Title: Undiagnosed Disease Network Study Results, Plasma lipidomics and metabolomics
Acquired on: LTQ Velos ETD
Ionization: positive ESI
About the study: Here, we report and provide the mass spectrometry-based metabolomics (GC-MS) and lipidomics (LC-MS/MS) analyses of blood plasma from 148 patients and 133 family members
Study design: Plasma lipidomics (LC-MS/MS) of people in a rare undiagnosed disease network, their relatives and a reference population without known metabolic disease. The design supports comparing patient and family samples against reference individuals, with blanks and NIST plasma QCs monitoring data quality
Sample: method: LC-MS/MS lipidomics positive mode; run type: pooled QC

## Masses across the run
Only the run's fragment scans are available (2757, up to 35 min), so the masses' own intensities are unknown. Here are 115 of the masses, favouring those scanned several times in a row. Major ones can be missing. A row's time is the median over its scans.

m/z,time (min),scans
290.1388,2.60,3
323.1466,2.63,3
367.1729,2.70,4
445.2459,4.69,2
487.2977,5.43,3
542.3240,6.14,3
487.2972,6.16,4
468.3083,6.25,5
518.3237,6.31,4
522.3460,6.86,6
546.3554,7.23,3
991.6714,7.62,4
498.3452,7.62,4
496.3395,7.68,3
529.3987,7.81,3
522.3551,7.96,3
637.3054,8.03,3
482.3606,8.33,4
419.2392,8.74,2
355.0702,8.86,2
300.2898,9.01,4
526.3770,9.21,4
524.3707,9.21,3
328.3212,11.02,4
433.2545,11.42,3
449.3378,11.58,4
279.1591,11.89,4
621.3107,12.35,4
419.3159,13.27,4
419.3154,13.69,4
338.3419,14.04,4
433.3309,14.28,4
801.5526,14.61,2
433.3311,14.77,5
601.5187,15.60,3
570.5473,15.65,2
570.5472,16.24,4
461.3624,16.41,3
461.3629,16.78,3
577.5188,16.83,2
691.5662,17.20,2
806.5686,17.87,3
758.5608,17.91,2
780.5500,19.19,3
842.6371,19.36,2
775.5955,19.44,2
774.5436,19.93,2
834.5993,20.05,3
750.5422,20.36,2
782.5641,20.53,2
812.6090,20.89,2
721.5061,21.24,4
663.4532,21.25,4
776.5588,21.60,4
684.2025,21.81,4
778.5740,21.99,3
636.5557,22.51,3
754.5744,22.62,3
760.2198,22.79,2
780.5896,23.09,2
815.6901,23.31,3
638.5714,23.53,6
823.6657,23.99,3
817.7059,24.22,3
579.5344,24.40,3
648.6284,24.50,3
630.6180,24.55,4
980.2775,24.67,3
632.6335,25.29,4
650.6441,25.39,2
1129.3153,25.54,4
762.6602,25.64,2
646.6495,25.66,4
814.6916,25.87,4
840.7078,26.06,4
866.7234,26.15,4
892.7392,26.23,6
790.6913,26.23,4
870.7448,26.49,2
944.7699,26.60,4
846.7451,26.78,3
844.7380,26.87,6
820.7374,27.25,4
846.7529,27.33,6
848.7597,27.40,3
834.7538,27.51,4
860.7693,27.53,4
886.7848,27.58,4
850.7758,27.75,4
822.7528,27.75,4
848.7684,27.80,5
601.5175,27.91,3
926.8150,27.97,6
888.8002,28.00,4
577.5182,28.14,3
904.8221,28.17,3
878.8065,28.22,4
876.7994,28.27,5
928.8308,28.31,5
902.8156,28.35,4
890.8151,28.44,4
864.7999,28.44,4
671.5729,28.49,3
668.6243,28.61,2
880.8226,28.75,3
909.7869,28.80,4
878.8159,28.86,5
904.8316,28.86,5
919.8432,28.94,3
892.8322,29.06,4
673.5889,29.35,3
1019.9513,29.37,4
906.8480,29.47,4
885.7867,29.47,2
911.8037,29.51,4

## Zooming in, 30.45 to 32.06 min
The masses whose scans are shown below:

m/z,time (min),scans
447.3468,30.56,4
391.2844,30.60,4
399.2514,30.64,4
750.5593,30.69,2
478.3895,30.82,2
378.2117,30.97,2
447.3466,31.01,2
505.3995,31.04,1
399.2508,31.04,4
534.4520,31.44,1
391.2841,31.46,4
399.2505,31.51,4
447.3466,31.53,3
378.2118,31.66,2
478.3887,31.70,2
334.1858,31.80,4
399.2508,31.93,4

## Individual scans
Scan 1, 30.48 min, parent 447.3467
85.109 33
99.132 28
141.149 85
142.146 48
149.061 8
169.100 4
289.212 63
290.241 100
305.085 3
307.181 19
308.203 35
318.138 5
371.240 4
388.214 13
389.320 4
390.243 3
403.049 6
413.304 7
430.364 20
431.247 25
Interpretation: Best ion formula, uncertain: C28H47O4+. Much of the strong signal is not assigned to this ion.

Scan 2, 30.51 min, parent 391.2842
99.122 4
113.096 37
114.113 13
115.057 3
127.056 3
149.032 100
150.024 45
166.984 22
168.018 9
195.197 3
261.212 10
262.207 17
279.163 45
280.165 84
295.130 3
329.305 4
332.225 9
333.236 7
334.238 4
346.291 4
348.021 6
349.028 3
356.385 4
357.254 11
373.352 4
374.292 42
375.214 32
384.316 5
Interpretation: Best ion formula, uncertain: C24H39O4+. Much of the strong signal is not assigned to this ion.

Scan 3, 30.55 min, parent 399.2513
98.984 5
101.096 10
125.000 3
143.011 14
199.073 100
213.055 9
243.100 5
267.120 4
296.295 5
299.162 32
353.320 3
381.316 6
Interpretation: Tentative: Tri(butoxyethyl)phosphate (C18H39O7P, [M+H]+), C(C)CCOCCOP(=O)(OCCOCCCC)OCCOCCCC, or a close isomer. Class: Organic acids and derivatives / Organic phosphoric acids and derivatives.
Peak formulas, by exact mass: m/z 98.984 H4O4P+; m/z 101.096 C6H13O+; m/z 125.000 C2H6O4P+; m/z 143.011 C2H8O5P+; m/z 199.073 C6H16O5P+; m/z 243.100 C8H20O6P+; m/z 299.162 C12H28O6P+

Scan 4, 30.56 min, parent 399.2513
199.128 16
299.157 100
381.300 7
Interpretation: Ion formula C18H40O7P+; adduct and structure open. A better scan would help confirm this. Much of the strong signal is not assigned to this ion.

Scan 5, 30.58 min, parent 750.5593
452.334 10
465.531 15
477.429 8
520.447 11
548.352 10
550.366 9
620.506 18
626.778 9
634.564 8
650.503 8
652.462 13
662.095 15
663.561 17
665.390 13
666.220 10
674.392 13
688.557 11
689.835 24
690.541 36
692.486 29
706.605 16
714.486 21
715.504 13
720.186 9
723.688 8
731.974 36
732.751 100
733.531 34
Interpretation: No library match. No formula scored well. Precursor loses NH3 to 733.531, C2H4O2 to 690.541.

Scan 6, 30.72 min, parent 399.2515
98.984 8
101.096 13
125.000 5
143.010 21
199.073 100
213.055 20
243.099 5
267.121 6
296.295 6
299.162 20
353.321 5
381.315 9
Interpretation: Level 3: C18H39O7P | [M+H]+ | Tri(butoxyethyl)phosphate or isomer | CCCCOCCOP(=O)(OCCOCCCC)OCCOCCCC. Class: Organic phosphoric acids and derivatives.
Peak formulas, by exact mass: m/z 125.000 C2H6O4P+; m/z 143.010 C2H8O5P+; m/z 199.073 C6H16O5P+; m/z 243.099 C8H20O6P+; m/z 299.162 C12H28O6P+

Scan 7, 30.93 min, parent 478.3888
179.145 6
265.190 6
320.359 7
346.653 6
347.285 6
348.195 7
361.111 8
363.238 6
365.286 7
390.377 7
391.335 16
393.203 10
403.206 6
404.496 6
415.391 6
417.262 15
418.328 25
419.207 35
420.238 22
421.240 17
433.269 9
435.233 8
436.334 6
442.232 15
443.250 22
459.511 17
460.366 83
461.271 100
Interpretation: Best ion formula, uncertain: C29H52NO4+.

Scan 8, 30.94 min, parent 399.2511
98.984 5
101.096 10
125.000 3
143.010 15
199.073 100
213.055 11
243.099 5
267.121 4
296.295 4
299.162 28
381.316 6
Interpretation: Level 3: C18H39O7P | [M+H]+ | Tri(butoxyethyl)phosphate or isomer | CCCCOCCOP(=O)(OCCOCCCC)OCCOCCCC. Class: Organic acids and derivatives / Organic phosphoric acids and derivatives.
Peak formulas, by exact mass: m/z 98.984 H4O4P+; m/z 101.096 C6H13O+; m/z 125.000 C2H6O4P+; m/z 143.010 C2H8O5P+; m/z 199.073 C6H16O5P+; m/z 243.099 C8H20O6P+; m/z 299.162 C12H28O6P+

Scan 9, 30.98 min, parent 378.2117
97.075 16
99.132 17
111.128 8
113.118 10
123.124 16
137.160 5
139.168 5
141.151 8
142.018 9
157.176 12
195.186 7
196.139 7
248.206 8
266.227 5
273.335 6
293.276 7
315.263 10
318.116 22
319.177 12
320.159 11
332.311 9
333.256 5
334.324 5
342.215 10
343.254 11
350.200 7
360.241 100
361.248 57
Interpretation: Best ion formula, uncertain: C17H32NO8+. A better scan would help confirm this.

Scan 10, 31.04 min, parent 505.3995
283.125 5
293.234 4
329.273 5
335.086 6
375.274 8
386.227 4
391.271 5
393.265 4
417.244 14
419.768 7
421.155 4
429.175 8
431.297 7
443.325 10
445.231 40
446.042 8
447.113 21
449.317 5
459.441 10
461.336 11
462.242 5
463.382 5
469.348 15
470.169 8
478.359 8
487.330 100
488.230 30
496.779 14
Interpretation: Best ion formula, uncertain: C30H53N2O4+. A better scan would help confirm this.

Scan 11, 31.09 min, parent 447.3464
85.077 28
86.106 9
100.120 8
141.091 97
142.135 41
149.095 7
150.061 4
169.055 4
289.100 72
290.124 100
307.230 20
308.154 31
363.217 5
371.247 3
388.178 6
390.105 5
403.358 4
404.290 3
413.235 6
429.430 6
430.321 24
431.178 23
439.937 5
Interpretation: Best ion formula, uncertain: C28H47O4+. A better scan would help confirm this.

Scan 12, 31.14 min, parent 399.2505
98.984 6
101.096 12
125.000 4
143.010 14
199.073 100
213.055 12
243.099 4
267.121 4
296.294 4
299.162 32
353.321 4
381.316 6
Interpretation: Tentative: Tri(butoxyethyl)phosphate (C18H39O7P, [M+H]+), O(CCOCCCC)P(=O)(OCCOCCCC)OCCOCCCC, or a close isomer. Compound class: Organic acids and derivatives > Organic phosphoric acids and derivatives.
Peak formulas, by exact mass: m/z 98.984 H4O4P+; m/z 101.096 C6H13O+; m/z 125.000 C2H6O4P+; m/z 143.010 C2H8O5P+; m/z 199.073 C6H16O5P+; m/z 243.099 C8H20O6P+; m/z 299.162 C12H28O6P+

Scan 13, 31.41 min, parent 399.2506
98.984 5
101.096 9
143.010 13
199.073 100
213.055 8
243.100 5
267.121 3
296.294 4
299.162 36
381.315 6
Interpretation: C18H39O7P, [M+H]+: Tri(butoxyethyl)phosphate or an isomer (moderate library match). CCCCOCCOP(=O)(OCCOCCCC)OCCOCCCC. Belongs to Organic phosphoric acids and derivatives.
Peak formulas, by exact mass: m/z 98.984 H4O4P+; m/z 101.096 C6H13O+; m/z 143.010 C2H8O5P+; m/z 199.073 C6H16O5P+; m/z 243.100 C8H20O6P+; m/z 299.162 C12H28O6P+

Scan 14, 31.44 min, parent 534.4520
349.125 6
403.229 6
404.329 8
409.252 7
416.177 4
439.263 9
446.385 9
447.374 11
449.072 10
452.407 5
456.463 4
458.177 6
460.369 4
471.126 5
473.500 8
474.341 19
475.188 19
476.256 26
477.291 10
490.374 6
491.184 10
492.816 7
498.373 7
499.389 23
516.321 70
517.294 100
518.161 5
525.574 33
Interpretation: Best ion formula, uncertain: C33H60NO4+. A better scan would help confirm this.

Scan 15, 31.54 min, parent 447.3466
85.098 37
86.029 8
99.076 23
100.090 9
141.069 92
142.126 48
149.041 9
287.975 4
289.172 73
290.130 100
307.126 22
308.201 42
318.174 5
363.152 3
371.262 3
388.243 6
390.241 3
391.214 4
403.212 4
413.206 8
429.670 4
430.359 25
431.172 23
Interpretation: Best ion formula, uncertain: C28H47O4+. Much of the strong signal is not assigned to this ion.

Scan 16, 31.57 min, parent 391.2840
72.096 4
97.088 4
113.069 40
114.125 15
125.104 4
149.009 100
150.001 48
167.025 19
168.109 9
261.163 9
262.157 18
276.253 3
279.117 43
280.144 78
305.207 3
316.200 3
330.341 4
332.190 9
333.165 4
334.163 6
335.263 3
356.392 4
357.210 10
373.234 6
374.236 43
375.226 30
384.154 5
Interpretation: Ion formula C24H39O4+; adduct and structure open. A better scan would help confirm this. Much of the strong signal is not assigned to this ion.

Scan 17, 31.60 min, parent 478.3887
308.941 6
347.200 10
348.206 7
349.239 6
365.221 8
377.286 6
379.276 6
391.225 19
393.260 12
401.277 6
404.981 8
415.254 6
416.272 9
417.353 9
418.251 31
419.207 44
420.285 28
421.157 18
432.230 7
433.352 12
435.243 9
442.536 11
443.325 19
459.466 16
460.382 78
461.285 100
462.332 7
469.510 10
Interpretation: Best ion formula, uncertain: C29H52NO4+. A better scan would help confirm this.

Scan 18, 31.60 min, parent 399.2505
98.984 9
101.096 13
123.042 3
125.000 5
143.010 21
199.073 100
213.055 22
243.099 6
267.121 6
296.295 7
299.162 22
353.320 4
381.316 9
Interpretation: [M+H]+ of C18H39O7P. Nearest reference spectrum Tri(butoxyethyl)phosphate, CCCCOCCOP(=O)(OCCOCCCC)OCCOCCCC; the fit is partial, so an isomer is as likely. Class: Organic phosphoric acids and derivatives.
Peak formulas, by exact mass: m/z 98.984 H4O4P+; m/z 101.096 C6H13O+; m/z 125.000 C2H6O4P+; m/z 143.010 C2H8O5P+; m/z 199.073 C6H16O5P+; m/z 243.099 C8H20O6P+; m/z 299.162 C12H28O6P+

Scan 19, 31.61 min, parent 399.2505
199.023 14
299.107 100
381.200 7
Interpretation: Ion formula C18H40O7P+; adduct and structure open. A better scan would help confirm this. Much of the strong signal is not assigned to this ion.

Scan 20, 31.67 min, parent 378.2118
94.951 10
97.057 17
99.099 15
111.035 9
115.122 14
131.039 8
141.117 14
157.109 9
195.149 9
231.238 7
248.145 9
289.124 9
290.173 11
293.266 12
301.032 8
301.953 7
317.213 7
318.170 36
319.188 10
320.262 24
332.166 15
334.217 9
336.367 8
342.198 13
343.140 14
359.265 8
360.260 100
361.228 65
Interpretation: Best ion formula, uncertain: C17H32NO8+. A better scan would help confirm this.

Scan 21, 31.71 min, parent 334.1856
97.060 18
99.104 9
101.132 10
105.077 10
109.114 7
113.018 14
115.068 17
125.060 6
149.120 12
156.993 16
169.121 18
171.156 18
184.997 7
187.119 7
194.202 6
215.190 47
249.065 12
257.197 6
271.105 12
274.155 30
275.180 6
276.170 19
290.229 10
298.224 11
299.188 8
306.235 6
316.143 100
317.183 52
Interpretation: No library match. No formula scored well. By mass alone: 125.060 C7H9O2+.

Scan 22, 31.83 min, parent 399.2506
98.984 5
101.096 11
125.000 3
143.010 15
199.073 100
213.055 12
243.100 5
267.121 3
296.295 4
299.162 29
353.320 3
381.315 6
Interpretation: [M+H]+ of C18H39O7P. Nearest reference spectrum Tri(butoxyethyl)phosphate, CCCCOCCOP(=O)(OCCOCCCC)OCCOCCCC; the fit is partial, so an isomer is as likely. Belongs to Organic acids and derivatives > Organic phosphoric acids and derivatives.
Peak formulas, by exact mass: m/z 98.984 H4O4P+; m/z 101.096 C6H13O+; m/z 125.000 C2H6O4P+; m/z 143.010 C2H8O5P+; m/z 199.073 C6H16O5P+; m/z 243.100 C8H20O6P+; m/z 299.162 C12H28O6P+

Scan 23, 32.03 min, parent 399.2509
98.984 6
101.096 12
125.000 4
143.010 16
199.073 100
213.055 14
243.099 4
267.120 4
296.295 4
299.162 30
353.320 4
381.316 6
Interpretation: C18H39O7P, [M+H]+: Tri(butoxyethyl)phosphate or an isomer (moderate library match). CCCCOCCOP(=O)(OCCOCCCC)OCCOCCCC. Belongs to Organic phosphoric acids and derivatives.
Peak formulas, by exact mass: m/z 98.984 H4O4P+; m/z 101.096 C6H13O+; m/z 125.000 C2H6O4P+; m/z 143.010 C2H8O5P+; m/z 199.073 C6H16O5P+; m/z 243.099 C8H20O6P+; m/z 299.162 C12H28O6P+

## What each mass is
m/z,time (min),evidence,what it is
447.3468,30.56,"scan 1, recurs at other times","tentatively C28H47O4+ (the spectrum may be mixed) (perhaps background, or a peak's tail)"
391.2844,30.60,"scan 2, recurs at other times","tentatively C24H39O4+ (the spectrum may be mixed) (perhaps background, or a peak's tail)"
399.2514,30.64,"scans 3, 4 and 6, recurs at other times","tentatively Tri(butoxyethyl)phosphate or an isomer, C18H39O7P [M+H]+, usually a lab contaminant (perhaps background, or a peak's tail)"
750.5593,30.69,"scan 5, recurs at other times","not assigned (perhaps background, or a peak's tail)"
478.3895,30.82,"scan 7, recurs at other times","tentatively C29H52NO4+ (perhaps background, or a peak's tail)"
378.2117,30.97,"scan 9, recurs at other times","tentatively C17H32NO8+ (perhaps background, or a peak's tail)"
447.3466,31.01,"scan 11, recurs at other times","tentatively C28H47O4+ (perhaps background, or a peak's tail)"
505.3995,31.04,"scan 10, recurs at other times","tentatively C30H53N2O4+ (perhaps background, or a peak's tail)"
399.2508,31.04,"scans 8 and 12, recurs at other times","tentatively Tri(butoxyethyl)phosphate or an isomer, C18H39O7P [M+H]+, usually a lab contaminant (perhaps background, or a peak's tail)"
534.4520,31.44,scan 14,tentatively C33H60NO4+
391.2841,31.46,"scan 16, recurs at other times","probably C24H39O4+ (the spectrum may be mixed) (perhaps background, or a peak's tail)"
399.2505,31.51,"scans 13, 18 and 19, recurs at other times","tentatively Tri(butoxyethyl)phosphate or an isomer, C18H39O7P [M+H]+, usually a lab contaminant (perhaps background, or a peak's tail)"
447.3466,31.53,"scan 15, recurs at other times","tentatively C28H47O4+ (the spectrum may be mixed) (perhaps background, or a peak's tail)"
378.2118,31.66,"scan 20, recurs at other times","tentatively C17H32NO8+ (perhaps background, or a peak's tail)"
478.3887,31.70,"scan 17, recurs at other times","tentatively C29H52NO4+ (perhaps background, or a peak's tail)"
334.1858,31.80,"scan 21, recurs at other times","not assigned (perhaps background, or a peak's tail)"
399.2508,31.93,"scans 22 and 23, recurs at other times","tentatively Tri(butoxyethyl)phosphate or an isomer, C18H39O7P [M+H]+, usually a lab contaminant (perhaps background, or a peak's tail)"